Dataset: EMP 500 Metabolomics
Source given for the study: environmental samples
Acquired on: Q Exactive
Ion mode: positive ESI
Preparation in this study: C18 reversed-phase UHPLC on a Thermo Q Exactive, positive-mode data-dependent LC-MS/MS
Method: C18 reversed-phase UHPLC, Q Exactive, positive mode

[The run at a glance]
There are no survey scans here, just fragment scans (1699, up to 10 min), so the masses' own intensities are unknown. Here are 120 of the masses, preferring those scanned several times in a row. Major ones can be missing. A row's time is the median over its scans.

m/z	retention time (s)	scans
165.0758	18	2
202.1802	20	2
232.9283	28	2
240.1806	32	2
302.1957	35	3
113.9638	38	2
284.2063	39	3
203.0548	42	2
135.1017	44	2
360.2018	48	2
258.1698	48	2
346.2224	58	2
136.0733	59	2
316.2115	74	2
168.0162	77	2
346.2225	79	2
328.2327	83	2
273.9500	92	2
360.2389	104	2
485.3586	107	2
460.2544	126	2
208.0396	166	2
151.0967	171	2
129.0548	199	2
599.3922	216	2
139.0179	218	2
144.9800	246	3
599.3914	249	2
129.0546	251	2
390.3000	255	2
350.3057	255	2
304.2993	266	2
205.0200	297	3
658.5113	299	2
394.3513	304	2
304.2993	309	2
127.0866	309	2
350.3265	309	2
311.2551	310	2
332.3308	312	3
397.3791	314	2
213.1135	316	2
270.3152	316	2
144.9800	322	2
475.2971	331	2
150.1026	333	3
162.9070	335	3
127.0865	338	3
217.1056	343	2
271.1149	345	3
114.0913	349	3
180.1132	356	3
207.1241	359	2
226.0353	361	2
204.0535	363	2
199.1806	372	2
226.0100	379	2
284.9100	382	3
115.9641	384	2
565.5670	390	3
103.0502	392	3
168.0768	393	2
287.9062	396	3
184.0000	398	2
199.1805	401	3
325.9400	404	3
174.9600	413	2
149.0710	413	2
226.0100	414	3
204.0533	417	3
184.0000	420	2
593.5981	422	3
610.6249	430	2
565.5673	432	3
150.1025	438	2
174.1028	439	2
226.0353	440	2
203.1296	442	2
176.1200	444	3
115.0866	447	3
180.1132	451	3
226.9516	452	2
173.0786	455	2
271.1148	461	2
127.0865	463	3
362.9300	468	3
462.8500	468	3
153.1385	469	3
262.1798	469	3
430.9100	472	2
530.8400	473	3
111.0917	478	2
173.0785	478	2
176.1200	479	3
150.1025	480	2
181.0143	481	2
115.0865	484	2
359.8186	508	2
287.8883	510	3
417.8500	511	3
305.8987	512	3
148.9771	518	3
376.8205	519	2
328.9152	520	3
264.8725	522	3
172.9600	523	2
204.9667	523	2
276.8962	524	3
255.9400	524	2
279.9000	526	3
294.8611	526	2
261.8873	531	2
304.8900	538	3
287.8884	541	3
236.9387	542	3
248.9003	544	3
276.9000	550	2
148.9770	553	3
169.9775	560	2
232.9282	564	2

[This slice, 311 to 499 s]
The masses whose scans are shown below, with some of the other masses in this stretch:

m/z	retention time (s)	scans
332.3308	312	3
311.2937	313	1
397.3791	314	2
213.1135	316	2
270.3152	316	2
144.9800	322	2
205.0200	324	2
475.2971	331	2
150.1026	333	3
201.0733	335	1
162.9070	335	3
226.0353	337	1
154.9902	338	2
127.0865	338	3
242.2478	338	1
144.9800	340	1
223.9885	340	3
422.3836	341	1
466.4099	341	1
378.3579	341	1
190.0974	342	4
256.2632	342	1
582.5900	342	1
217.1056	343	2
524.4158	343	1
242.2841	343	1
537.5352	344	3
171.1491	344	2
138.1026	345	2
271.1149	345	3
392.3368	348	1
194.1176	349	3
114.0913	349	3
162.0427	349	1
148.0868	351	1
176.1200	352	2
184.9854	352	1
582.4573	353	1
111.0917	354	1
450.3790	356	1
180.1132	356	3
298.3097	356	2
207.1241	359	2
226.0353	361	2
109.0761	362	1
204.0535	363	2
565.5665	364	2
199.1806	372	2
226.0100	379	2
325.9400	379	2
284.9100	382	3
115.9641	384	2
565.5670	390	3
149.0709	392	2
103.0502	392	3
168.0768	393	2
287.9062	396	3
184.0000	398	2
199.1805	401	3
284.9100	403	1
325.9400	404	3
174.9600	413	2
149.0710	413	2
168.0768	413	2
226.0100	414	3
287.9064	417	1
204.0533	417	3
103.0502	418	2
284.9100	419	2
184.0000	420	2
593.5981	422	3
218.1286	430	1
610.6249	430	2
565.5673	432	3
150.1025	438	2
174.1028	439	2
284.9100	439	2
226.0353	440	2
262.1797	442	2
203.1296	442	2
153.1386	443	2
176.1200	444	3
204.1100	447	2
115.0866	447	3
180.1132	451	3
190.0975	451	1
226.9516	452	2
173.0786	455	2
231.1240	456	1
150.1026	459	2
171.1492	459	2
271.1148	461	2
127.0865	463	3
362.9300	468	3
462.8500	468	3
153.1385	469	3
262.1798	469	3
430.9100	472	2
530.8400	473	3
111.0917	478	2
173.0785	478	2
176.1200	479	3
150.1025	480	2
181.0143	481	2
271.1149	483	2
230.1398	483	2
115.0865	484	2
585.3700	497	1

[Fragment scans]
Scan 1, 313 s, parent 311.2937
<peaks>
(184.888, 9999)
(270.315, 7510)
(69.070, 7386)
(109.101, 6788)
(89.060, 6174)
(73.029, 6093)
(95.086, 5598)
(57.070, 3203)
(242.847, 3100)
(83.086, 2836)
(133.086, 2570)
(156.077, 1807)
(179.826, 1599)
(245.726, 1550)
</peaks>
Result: C20H39O2+; most likely C20H38O2 as [M+H]+. No structure assigned. (p = 0.79).
Assigned peaks: m/z 57.070 C4H9+ | m/z 69.070 C5H9+ | m/z 73.029 C3H5O2+ | m/z 83.086 C6H11+ | m/z 95.086 C7H11+ | m/z 109.101 C8H13+
Candidates for C20H38O2 [M+H]+, with the chance of each: oleyl acetate, CCCCCCCCC=CCCCCCCCCOC(C)=O: 38% | Vaccenyl acetate, CCCCCCC=CCCCCCCCCCCOC(C)=O: 3% | not listed: 59%

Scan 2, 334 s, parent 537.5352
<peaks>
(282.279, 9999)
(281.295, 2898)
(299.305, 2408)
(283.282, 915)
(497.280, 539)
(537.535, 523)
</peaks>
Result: [M+H]+ of C34H68N2O2; a weak lead is N-[2-(hexadecanoylamino)ethyl]hexadecanamide, CCCCCCCCCCCCCCCC(=O)NCCNC(=O)CCCCCCCCCCCCCCC or something close to it. (p = 0.68). Likely class: Fatty Acyls.
Assigned peaks: m/z 281.295 C18H37N2+ | m/z 282.279 C18H36NO+ | m/z 299.305 C18H39N2O+ | m/z 537.535 C34H69N2O2+ precursor

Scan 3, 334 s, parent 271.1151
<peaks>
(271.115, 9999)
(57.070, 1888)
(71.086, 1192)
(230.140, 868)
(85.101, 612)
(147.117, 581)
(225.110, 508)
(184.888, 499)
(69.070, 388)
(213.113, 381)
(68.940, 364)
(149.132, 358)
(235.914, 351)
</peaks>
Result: Reads as inorganic or metal-containing ion. A better scan would help confirm this. (p = 0.76)

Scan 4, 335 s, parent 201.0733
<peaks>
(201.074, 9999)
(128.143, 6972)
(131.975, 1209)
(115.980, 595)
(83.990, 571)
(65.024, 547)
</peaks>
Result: Reads as inorganic or metal-containing ion. A better scan would help confirm this. (p = 0.77)

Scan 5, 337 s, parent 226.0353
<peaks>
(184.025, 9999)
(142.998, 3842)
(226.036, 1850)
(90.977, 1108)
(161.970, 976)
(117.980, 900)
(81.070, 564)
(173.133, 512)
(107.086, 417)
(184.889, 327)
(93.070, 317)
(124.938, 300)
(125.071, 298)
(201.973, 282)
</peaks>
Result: Reads as inorganic or metal-containing ion. A better scan would help confirm this. (p = 0.78)

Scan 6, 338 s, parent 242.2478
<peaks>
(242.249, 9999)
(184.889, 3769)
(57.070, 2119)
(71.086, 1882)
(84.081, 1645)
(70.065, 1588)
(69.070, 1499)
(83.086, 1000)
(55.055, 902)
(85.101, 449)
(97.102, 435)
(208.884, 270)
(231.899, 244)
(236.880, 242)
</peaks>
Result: Ion formula C15H32NO+; adduct and structure open. Possibly formed in the source. (p = 1.00).
Assigned peaks: m/z 55.055 C4H7+ | m/z 57.070 C4H9+ | m/z 69.070 C5H9+ | m/z 70.065 C4H8N+ | m/z 71.086 C5H11+ | m/z 83.086 C6H11+ | m/z 84.081 C5H10N+ | m/z 85.101 C6H13+ | m/z 97.102 C7H13+ | m/z 242.249 C15H32NO+ precursor

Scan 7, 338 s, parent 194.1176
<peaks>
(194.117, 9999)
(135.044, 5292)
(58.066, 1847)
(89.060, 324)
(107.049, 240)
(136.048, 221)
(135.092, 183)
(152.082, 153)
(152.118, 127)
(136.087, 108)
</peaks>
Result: C11H16NO2+; most likely C11H16NO2 as [M]+. No structure assigned. (p = 0.87).
Assigned peaks: m/z 58.066 C3H8N+ | m/z 107.049 C7H7O+ loss of C4H9NO | m/z 135.044 C8H7O2+ loss of C3H9N | m/z 194.117 C11H16NO2+ precursor
Candidates for C11H16NO2 [M]+, with the chance of each: (4-carboxyphenyl)methyl-trimethylazanium, C[N+](C)(C)Cc1ccc(C(=O)O)cc1: 57% | (3-carboxyphenyl)methyl-trimethylazanium, C[N+](C)(C)Cc1cccc(C(=O)O)c1: 6% | not listed: 37%

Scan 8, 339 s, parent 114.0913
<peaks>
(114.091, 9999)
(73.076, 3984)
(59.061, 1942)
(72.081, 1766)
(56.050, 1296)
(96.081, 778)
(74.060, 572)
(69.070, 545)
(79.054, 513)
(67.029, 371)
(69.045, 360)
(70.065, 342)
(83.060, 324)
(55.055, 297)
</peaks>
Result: C6H12NO+; most likely C6H11NO as [M+H]+. No structure assigned.

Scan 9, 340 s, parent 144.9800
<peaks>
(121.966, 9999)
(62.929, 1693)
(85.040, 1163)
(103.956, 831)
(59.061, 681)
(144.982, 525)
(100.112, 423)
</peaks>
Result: Reads as inorganic or metal-containing ion. A better scan would help confirm this. (p = 0.69)

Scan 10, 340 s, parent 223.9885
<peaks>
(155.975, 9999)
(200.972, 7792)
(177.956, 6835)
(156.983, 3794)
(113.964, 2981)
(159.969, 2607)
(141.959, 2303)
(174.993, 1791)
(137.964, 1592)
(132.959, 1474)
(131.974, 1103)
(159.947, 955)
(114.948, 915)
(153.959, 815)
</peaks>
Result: Reads as inorganic or metal-containing ion. (p = 0.80)

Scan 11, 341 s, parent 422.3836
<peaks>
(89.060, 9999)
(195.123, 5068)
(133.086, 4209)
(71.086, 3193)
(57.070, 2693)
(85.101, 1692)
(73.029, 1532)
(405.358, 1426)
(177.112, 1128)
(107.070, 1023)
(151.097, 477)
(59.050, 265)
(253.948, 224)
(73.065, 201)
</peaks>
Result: [M+NH4]+ of C23H48O5; a weak lead is 2-[2-[2-(2-pentadecoxyethoxy)ethoxy]ethoxy]ethanol, CCCCCCCCCCCCCCCOCCOCCOCCOCCO or something close to it. (p = 0.53). Likely class: Organooxygen compounds.
Assigned peaks: m/z 57.070 C4H9+ | m/z 71.086 C5H11+ | m/z 73.029 C3H5O2+ | m/z 85.101 C6H13+ | m/z 107.070 C4H11O3+ | m/z 151.097 C6H15O4+ | m/z 195.123 C8H19O5+ | m/z 405.358 C23H49O5+ loss of NH3

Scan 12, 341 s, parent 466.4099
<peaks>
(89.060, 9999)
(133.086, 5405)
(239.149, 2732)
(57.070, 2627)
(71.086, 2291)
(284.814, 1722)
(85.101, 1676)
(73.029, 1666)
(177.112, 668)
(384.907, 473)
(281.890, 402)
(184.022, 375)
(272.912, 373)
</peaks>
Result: [M+NH4]+ of C25H52O6; a weak lead is CCCCCCCCCCCCCCCOCCOCCOCCOCCOCCO or something close to it. (p = 0.57). Likely class: Organooxygen compounds.
Assigned peaks: m/z 57.070 C4H9+ | m/z 71.086 C5H11+ | m/z 73.029 C3H5O2+ | m/z 85.101 C6H13+ | m/z 239.149 C10H23O6+

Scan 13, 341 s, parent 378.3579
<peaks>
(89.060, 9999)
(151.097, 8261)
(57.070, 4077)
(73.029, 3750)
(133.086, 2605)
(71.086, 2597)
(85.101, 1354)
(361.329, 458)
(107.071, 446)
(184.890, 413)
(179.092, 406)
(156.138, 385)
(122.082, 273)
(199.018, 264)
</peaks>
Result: [M+NH4]+ of C21H44O4; probably 2-[2-(2-pentadecoxyethoxy)ethoxy]ethanol, CCCCCCCCCCCCCCCOCCOCCOCCO or a near isomer. (p = 0.70). Likely class: Organooxygen compounds.
Assigned peaks: m/z 57.070 C4H9+ | m/z 71.086 C5H11+ | m/z 73.029 C3H5O2+ | m/z 85.101 C6H13+ | m/z 107.071 C4H11O3+ | m/z 151.097 C6H15O4+

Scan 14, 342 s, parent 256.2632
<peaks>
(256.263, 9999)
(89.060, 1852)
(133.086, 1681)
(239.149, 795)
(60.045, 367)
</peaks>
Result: Ion formula probably C16H34NO+. A better scan would help confirm this.

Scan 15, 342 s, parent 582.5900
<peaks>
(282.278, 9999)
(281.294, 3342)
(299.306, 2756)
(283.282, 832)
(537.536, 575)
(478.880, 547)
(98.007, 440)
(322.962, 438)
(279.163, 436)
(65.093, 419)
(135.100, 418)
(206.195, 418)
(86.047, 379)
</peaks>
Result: Ion formula probably C36H76N3O2+. (p = 0.51).
Assigned peaks: m/z 281.294 C18H37N2+ | m/z 282.278 C18H36NO+ | m/z 299.306 C18H39N2O+ | m/z 537.536 C34H69N2O2+ loss of C2H7N
Candidates for C36H72N2O2 [M+NH4]+, with the chance of each: N-[2-(hexadecanoylamino)ethyl]octadecanamide, CCCCCCCCCCCCCCCCCC(=O)NCCNC(=O)CCCCCCCCCCCCCCC: 25% | not listed: 75%

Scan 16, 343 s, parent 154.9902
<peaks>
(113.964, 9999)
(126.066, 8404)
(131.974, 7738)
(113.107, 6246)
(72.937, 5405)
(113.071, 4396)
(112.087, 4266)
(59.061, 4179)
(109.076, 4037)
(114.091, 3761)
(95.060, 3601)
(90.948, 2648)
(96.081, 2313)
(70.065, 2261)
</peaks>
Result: Reads as iron adduct ion (FeC4H7N2O+). (p = 0.93)

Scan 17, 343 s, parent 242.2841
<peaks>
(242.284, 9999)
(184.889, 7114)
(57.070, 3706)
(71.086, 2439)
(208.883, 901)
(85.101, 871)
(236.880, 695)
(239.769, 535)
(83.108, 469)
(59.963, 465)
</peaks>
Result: Ion formula C16H36N+; adduct and structure open.

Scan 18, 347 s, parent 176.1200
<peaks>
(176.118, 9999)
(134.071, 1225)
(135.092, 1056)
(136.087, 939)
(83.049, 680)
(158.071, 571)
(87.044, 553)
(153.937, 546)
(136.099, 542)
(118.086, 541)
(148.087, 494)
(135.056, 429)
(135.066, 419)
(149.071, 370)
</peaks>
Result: Small ions: 135.092 C8H11N2+. No confident formula. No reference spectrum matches.

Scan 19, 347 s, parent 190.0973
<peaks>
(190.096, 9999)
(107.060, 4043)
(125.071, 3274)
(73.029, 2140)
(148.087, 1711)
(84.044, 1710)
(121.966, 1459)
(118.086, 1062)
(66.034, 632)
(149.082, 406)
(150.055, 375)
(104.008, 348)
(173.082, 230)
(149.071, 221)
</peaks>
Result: Mass differences fit C2H2O to 148.087. Small ions: 148.087 C8H10N3+, 107.060 C6H7N2+, 84.044 C4H6NO+, 66.034 C4H4N+. No confident formula. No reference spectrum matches.

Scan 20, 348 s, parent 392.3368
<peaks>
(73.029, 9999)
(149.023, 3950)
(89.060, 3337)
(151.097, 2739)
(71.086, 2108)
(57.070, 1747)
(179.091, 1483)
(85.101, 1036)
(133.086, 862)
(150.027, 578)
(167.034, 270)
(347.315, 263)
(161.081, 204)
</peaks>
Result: C21H46NO5+; most likely C21H42O5 as [M+NH4]+. No structure assigned. (p = 0.78).
Assigned peaks: m/z 57.070 C4H9+ | m/z 71.086 C5H11+ | m/z 73.029 C3H5O2+ | m/z 85.101 C6H13+ | m/z 151.097 C6H15O4+ | m/z 179.091 C7H15O5+
Candidates for C21H42O5 [M+NH4]+, with the chance of each: CCCCCCCCCCCCCCOCCOCCOCCOC=O (in silico): 19% | not listed: 81%

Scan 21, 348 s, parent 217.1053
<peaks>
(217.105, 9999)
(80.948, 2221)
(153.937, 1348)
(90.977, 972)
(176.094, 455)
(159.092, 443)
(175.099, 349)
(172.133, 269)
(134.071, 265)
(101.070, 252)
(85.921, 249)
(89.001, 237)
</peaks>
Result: Reads as inorganic or metal-containing ion. (p = 0.80)

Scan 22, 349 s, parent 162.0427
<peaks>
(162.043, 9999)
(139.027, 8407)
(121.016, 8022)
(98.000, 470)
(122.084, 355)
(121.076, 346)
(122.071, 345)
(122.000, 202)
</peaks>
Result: Reads as calcium adduct ion (CaC2H10N4O2+). (p = 0.67)

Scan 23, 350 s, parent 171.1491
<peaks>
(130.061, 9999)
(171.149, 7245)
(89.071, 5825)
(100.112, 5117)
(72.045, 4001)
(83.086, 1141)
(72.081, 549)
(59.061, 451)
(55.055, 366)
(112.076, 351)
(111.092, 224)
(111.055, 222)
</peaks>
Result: C9H19N2O+; most likely C9H18N2O as [M+H]+. No structure assigned. (p = 0.92).
Assigned peaks: m/z 59.061 C2H7N2+ | m/z 72.045 C3H6NO+ loss of C6H13N | m/z 72.081 C4H10N+ loss of C5H9NO | m/z 83.086 C6H11+ loss of C3H8N2O | m/z 89.071 C3H9N2O+ loss of C6H10 | m/z 100.112 C6H14N+ loss of C3H5NO | m/z 171.149 C9H19N2O+ precursor

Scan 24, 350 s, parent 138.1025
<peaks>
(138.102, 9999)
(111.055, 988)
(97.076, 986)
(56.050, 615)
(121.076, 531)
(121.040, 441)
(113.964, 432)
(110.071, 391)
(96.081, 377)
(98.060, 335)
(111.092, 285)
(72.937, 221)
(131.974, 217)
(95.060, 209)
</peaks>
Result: Ion formula C7H12N3+; adduct and structure open. (p = 1.00).
Assigned peaks: m/z 56.050 C3H6N+ loss of C4H6N2 | m/z 95.060 C5H7N2+ loss of C2H5N | m/z 96.081 C6H10N+ loss of CH2N2 | m/z 97.076 C5H9N2+ loss of C2H3N | m/z 110.071 C5H8N3+ loss of C2H4 | m/z 111.092 C6H11N2+ loss of HCN | m/z 121.076 C7H9N2+ loss of NH3 | m/z 138.102 C7H12N3+ precursor

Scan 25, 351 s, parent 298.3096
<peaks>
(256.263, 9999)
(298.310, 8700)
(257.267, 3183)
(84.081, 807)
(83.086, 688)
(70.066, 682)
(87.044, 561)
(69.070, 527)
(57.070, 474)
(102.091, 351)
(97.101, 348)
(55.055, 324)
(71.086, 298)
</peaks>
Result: C19H40NO+; most likely C19H39NO as [M+H]+. No structure assigned. (p = 0.85).
Assigned peaks: m/z 57.070 C4H9+ | m/z 69.070 C5H9+ | m/z 70.066 C4H8N+ | m/z 83.086 C6H11+ | m/z 84.081 C5H10N+ | m/z 256.263 C16H34NO+ loss of C3H6 | m/z 298.310 C19H40NO+ precursor

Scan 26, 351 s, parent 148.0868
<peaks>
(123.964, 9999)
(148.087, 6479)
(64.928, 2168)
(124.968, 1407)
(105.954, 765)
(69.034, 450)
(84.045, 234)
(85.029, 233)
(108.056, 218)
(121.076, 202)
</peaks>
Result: Ion formula probably C8H10N3+. A better scan would help confirm this. Much of the strong signal is not assigned to this ion.

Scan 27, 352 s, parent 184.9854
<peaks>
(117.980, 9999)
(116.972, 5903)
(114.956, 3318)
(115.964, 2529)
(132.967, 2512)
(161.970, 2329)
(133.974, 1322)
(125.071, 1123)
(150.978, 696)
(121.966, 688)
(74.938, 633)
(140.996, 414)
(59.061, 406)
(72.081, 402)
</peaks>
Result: Reads as inorganic or metal-containing ion. (p = 0.80)

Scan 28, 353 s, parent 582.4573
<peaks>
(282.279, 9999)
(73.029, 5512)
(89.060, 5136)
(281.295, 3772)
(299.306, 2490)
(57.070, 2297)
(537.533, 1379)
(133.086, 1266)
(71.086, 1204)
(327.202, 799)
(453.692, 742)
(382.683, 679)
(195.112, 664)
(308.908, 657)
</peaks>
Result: Ion formula probably C30H64NO9+. (p = 0.56).
Assigned peaks: m/z 57.070 C4H9+ | m/z 71.086 C5H11+ | m/z 73.029 C3H5O2+ | m/z 89.060 C4H9O2+ | m/z 133.086 C6H13O3+ | m/z 282.279 C18H36NO+ | m/z 327.202 C14H31O8+

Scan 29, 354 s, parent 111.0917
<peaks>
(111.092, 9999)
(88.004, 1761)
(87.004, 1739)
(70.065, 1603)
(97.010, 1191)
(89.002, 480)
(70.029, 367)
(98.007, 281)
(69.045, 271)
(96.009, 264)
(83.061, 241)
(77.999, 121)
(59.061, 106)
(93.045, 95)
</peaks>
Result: Ion formula C6H11N2+; adduct and structure open. A better scan would help confirm this.

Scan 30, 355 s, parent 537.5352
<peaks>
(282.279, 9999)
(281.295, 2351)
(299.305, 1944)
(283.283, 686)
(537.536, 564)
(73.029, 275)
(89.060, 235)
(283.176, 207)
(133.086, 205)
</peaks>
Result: [M+H]+ of C34H68N2O2; a weak lead is N-[2-(hexadecanoylamino)ethyl]hexadecanamide, CCCCCCCCCCCCCCCC(=O)NCCNC(=O)CCCCCCCCCCCCCCC or something close to it. (p = 0.68). Likely class: Fatty Acyls.
Assigned peaks: m/z 281.295 C18H37N2+ | m/z 282.279 C18H36NO+ | m/z 299.305 C18H39N2O+ | m/z 537.536 C34H69N2O2+ precursor

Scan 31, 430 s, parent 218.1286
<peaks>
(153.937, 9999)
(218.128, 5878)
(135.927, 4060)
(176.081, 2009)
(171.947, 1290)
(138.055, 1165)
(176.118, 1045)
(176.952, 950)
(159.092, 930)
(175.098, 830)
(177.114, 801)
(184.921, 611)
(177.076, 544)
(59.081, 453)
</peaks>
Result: Mass differences fit C2H2O to 176.118, C3H6 to 176.081. Small ions: 159.092 C10H11N2+. No confident formula. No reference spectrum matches.

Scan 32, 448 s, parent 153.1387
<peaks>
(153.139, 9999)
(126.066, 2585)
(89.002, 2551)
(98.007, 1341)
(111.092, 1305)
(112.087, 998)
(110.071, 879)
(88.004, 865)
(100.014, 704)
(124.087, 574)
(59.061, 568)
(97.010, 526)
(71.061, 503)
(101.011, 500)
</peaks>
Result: Ion formula probably C9H17N2+. A better scan would help confirm this.

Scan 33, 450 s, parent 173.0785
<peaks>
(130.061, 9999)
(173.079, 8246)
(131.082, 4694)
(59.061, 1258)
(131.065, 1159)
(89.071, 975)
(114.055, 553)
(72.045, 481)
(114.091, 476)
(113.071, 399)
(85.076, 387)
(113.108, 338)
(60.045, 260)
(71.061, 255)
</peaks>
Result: Small ions: 131.082 C5H11N2O2+, 114.055 C5H8NO2+. No confident formula. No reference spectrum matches.

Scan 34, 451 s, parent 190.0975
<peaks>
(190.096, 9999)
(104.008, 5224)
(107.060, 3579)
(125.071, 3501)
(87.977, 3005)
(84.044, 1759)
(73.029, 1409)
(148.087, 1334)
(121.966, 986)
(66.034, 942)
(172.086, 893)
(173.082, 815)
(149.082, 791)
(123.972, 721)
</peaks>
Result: Ion formula probably C10H12N3O+.

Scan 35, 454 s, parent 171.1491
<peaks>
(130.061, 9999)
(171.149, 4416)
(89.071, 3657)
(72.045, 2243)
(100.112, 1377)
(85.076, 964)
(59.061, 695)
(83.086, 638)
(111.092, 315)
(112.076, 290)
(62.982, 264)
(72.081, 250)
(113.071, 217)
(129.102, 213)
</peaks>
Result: C9H19N2O+; most likely C9H18N2O as [M+H]+. No structure assigned.

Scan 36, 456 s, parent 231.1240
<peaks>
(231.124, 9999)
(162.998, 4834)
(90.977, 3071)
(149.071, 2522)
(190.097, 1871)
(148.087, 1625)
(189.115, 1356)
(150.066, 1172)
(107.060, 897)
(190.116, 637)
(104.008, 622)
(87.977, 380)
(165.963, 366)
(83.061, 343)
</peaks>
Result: Ion formula C12H15N4O+; adduct and structure open. A better scan would help confirm this. (p = 0.97).
Assigned peaks: m/z 83.061 C4H7N2+ | m/z 107.060 C6H7N2+ | m/z 148.087 C8H10N3+ loss of C4H5NO | m/z 149.071 C8H9N2O+ loss of C4H6N2 | m/z 150.066 C7H8N3O+ loss of C5H7N | m/z 189.115 C10H13N4+ loss of C2H2O | m/z 190.097 C10H12N3O+ loss of C2H3N | m/z 231.124 C12H15N4O+ precursor

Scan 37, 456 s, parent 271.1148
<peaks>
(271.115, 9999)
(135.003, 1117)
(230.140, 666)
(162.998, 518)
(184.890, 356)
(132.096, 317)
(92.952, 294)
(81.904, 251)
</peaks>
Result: Reads as inorganic or metal-containing ion. A better scan would help confirm this. (p = 0.76)

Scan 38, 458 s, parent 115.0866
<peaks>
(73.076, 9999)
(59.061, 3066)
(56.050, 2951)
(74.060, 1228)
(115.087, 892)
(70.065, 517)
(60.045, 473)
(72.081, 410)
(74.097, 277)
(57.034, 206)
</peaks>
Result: C5H11N2O+; most likely C5H10N2O as [M+H]+. No structure assigned. (p = 0.90).
Assigned peaks: m/z 56.050 C3H6N+ loss of C2H5NO | m/z 59.061 C2H7N2+ loss of C3H4O | m/z 60.045 C2H6NO+ loss of C3H5N | m/z 70.065 C4H8N+ loss of CH3NO | m/z 72.081 C4H10N+ loss of HNCO | m/z 73.076 C3H9N2+ loss of C2H2O | m/z 74.060 C3H8NO+ loss of C2H3N | m/z 115.087 C5H11N2O+ precursor
Candidates for C5H10N2O [M+H]+, with the chance of each: N-(1-aminopropylidene)acetamide, CCC(N)=NC(C)=O: 10% | N-ethanimidoyl-N-methylacetamide, CC(=N)N(C)C(C)=O: 5% | not listed: 85%

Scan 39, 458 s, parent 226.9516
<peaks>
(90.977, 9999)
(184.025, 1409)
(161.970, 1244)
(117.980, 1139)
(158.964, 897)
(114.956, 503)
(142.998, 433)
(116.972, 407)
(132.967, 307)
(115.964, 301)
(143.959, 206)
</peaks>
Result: Reads as salt cluster ion. (p = 0.80)

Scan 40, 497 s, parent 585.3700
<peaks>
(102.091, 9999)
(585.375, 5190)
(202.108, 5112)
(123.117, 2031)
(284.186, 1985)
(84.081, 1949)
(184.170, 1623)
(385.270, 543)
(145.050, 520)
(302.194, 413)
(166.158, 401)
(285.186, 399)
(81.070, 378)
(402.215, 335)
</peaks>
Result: Ion formula probably C30H53N2O9+. (p = 0.69).
Assigned peaks: m/z 84.081 C5H10N+ | m/z 102.091 C5H12NO+ | m/z 123.117 C9H15+ | m/z 145.050 C6H9O4+ | m/z 166.158 C11H20N+ | m/z 184.170 C11H22NO+ | m/z 202.108 C9H16NO4+ | m/z 284.186 C15H26NO4+ | m/z 385.270 C20H37N2O5+ | m/z 585.375 C30H53N2O9+ precursor
Candidates for C30H52N2O9 [M+H]+, with the chance of each: CC1(C)CC(OC(=O)CCC(=O)OC2CC(C)(C)N(CCOC(=O)CCC(=O)O)C(C)(C)C2)CC(C)(C)N1CCO (in silico): 10% | not listed: 90%

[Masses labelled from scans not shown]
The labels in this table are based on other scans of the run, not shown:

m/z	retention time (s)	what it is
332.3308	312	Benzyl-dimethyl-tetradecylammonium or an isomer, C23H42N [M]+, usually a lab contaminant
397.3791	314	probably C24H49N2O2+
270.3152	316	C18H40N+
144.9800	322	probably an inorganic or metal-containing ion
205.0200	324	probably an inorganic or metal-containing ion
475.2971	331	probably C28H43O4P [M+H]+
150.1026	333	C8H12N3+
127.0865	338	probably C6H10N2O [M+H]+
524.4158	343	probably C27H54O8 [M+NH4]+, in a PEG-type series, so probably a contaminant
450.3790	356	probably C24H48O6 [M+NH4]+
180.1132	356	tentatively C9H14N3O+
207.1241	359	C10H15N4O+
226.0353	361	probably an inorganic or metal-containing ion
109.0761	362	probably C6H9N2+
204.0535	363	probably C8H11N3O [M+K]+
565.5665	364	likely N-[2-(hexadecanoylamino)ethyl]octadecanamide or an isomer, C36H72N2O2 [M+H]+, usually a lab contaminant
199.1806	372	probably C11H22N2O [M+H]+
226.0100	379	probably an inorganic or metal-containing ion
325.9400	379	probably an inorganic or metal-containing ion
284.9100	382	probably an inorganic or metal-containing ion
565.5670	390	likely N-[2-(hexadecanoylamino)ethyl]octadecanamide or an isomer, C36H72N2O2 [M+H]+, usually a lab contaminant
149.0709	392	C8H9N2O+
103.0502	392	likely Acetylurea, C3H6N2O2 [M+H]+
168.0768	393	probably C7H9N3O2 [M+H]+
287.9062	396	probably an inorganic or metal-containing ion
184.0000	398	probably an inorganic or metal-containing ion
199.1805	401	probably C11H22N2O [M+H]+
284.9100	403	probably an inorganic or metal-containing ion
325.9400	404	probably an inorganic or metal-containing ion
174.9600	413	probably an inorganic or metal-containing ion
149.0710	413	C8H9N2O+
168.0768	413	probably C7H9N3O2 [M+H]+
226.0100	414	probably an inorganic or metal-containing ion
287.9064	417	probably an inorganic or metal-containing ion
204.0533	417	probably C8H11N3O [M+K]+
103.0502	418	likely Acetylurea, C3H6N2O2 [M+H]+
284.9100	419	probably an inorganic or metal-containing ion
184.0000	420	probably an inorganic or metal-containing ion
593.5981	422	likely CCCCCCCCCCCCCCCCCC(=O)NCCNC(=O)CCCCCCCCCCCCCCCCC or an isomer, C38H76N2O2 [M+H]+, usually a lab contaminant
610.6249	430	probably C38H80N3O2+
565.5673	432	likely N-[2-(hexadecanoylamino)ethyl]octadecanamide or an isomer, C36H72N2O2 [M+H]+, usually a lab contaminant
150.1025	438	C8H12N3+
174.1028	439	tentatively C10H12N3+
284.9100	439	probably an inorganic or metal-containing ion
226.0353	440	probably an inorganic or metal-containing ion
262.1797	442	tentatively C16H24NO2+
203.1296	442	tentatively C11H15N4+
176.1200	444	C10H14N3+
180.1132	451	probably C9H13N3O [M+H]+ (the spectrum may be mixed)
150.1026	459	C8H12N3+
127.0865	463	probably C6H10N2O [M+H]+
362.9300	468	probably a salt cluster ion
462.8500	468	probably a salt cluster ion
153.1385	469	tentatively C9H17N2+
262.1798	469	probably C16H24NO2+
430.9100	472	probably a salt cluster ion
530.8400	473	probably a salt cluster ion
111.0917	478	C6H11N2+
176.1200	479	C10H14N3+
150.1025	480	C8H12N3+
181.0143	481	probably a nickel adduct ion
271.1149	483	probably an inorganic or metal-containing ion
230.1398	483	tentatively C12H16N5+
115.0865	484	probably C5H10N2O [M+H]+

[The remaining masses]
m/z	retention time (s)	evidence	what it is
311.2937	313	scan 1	probably C20H38O2 [M+H]+
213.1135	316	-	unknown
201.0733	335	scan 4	probably an inorganic or metal-containing ion
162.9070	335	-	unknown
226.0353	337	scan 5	probably an inorganic or metal-containing ion
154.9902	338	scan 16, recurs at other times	probably an iron adduct ion (perhaps background, or a peak's tail)
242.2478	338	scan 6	C15H32NO+
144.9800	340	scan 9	probably an inorganic or metal-containing ion
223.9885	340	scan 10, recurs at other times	probably an inorganic or metal-containing ion (perhaps background, or a peak's tail)
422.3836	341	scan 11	tentatively 2-[2-[2-(2-pentadecoxyethoxy)ethoxy]ethoxy]ethanol or an isomer, C23H48O5 [M+NH4]+, usually a lab contaminant
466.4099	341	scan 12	tentatively CCCCCCCCCCCCCCCOCCOCCOCCOCCOCCO or an isomer, C25H52O6 [M+NH4]+, usually a lab contaminant
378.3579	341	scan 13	likely 2-[2-(2-pentadecoxyethoxy)ethoxy]ethanol or an isomer, C21H44O4 [M+NH4]+, usually a lab contaminant
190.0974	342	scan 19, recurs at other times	unknown (perhaps background, or a peak's tail)
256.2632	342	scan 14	tentatively C16H34NO+
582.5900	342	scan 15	tentatively C36H76N3O2+
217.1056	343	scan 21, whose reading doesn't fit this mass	unknown
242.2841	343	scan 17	probably C16H36N+
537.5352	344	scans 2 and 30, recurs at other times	tentatively N-[2-(hexadecanoylamino)ethyl]hexadecanamide or an isomer, C34H68N2O2 [M+H]+, usually a lab contaminant (perhaps background, or a peak's tail)
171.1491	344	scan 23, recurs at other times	probably C9H18N2O [M+H]+ (perhaps background, or a peak's tail)
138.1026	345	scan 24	C7H12N3+
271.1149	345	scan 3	probably an inorganic or metal-containing ion
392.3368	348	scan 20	probably C21H42O5 [M+NH4]+, in a PEG-type series, so probably a contaminant
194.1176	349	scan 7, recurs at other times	probably C11H16NO2 [M]+ (perhaps background, or a peak's tail)
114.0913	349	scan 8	probably C6H11NO [M+H]+
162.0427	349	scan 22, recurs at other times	probably a calcium adduct ion (perhaps background, or a peak's tail)
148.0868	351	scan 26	tentatively C8H10N3+ (the spectrum may be mixed)
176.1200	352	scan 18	unknown
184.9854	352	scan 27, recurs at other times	probably an inorganic or metal-containing ion (perhaps background, or a peak's tail)
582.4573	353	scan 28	tentatively C30H64NO9+
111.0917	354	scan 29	probably C6H11N2+
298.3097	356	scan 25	probably C19H39NO [M+H]+
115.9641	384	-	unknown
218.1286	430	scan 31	unknown
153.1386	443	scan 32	tentatively C9H17N2+
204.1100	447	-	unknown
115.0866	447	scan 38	probably C5H10N2O [M+H]+
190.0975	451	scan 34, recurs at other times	tentatively C10H12N3O+ (perhaps background, or a peak's tail)
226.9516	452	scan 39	probably a salt cluster ion
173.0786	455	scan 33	unknown
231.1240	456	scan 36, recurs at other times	probably C12H15N4O+ (perhaps background, or a peak's tail)
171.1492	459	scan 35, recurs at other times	probably C9H18N2O [M+H]+ (perhaps background, or a peak's tail)
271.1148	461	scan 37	probably an inorganic or metal-containing ion
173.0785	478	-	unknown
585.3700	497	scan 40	tentatively C30H53N2O9+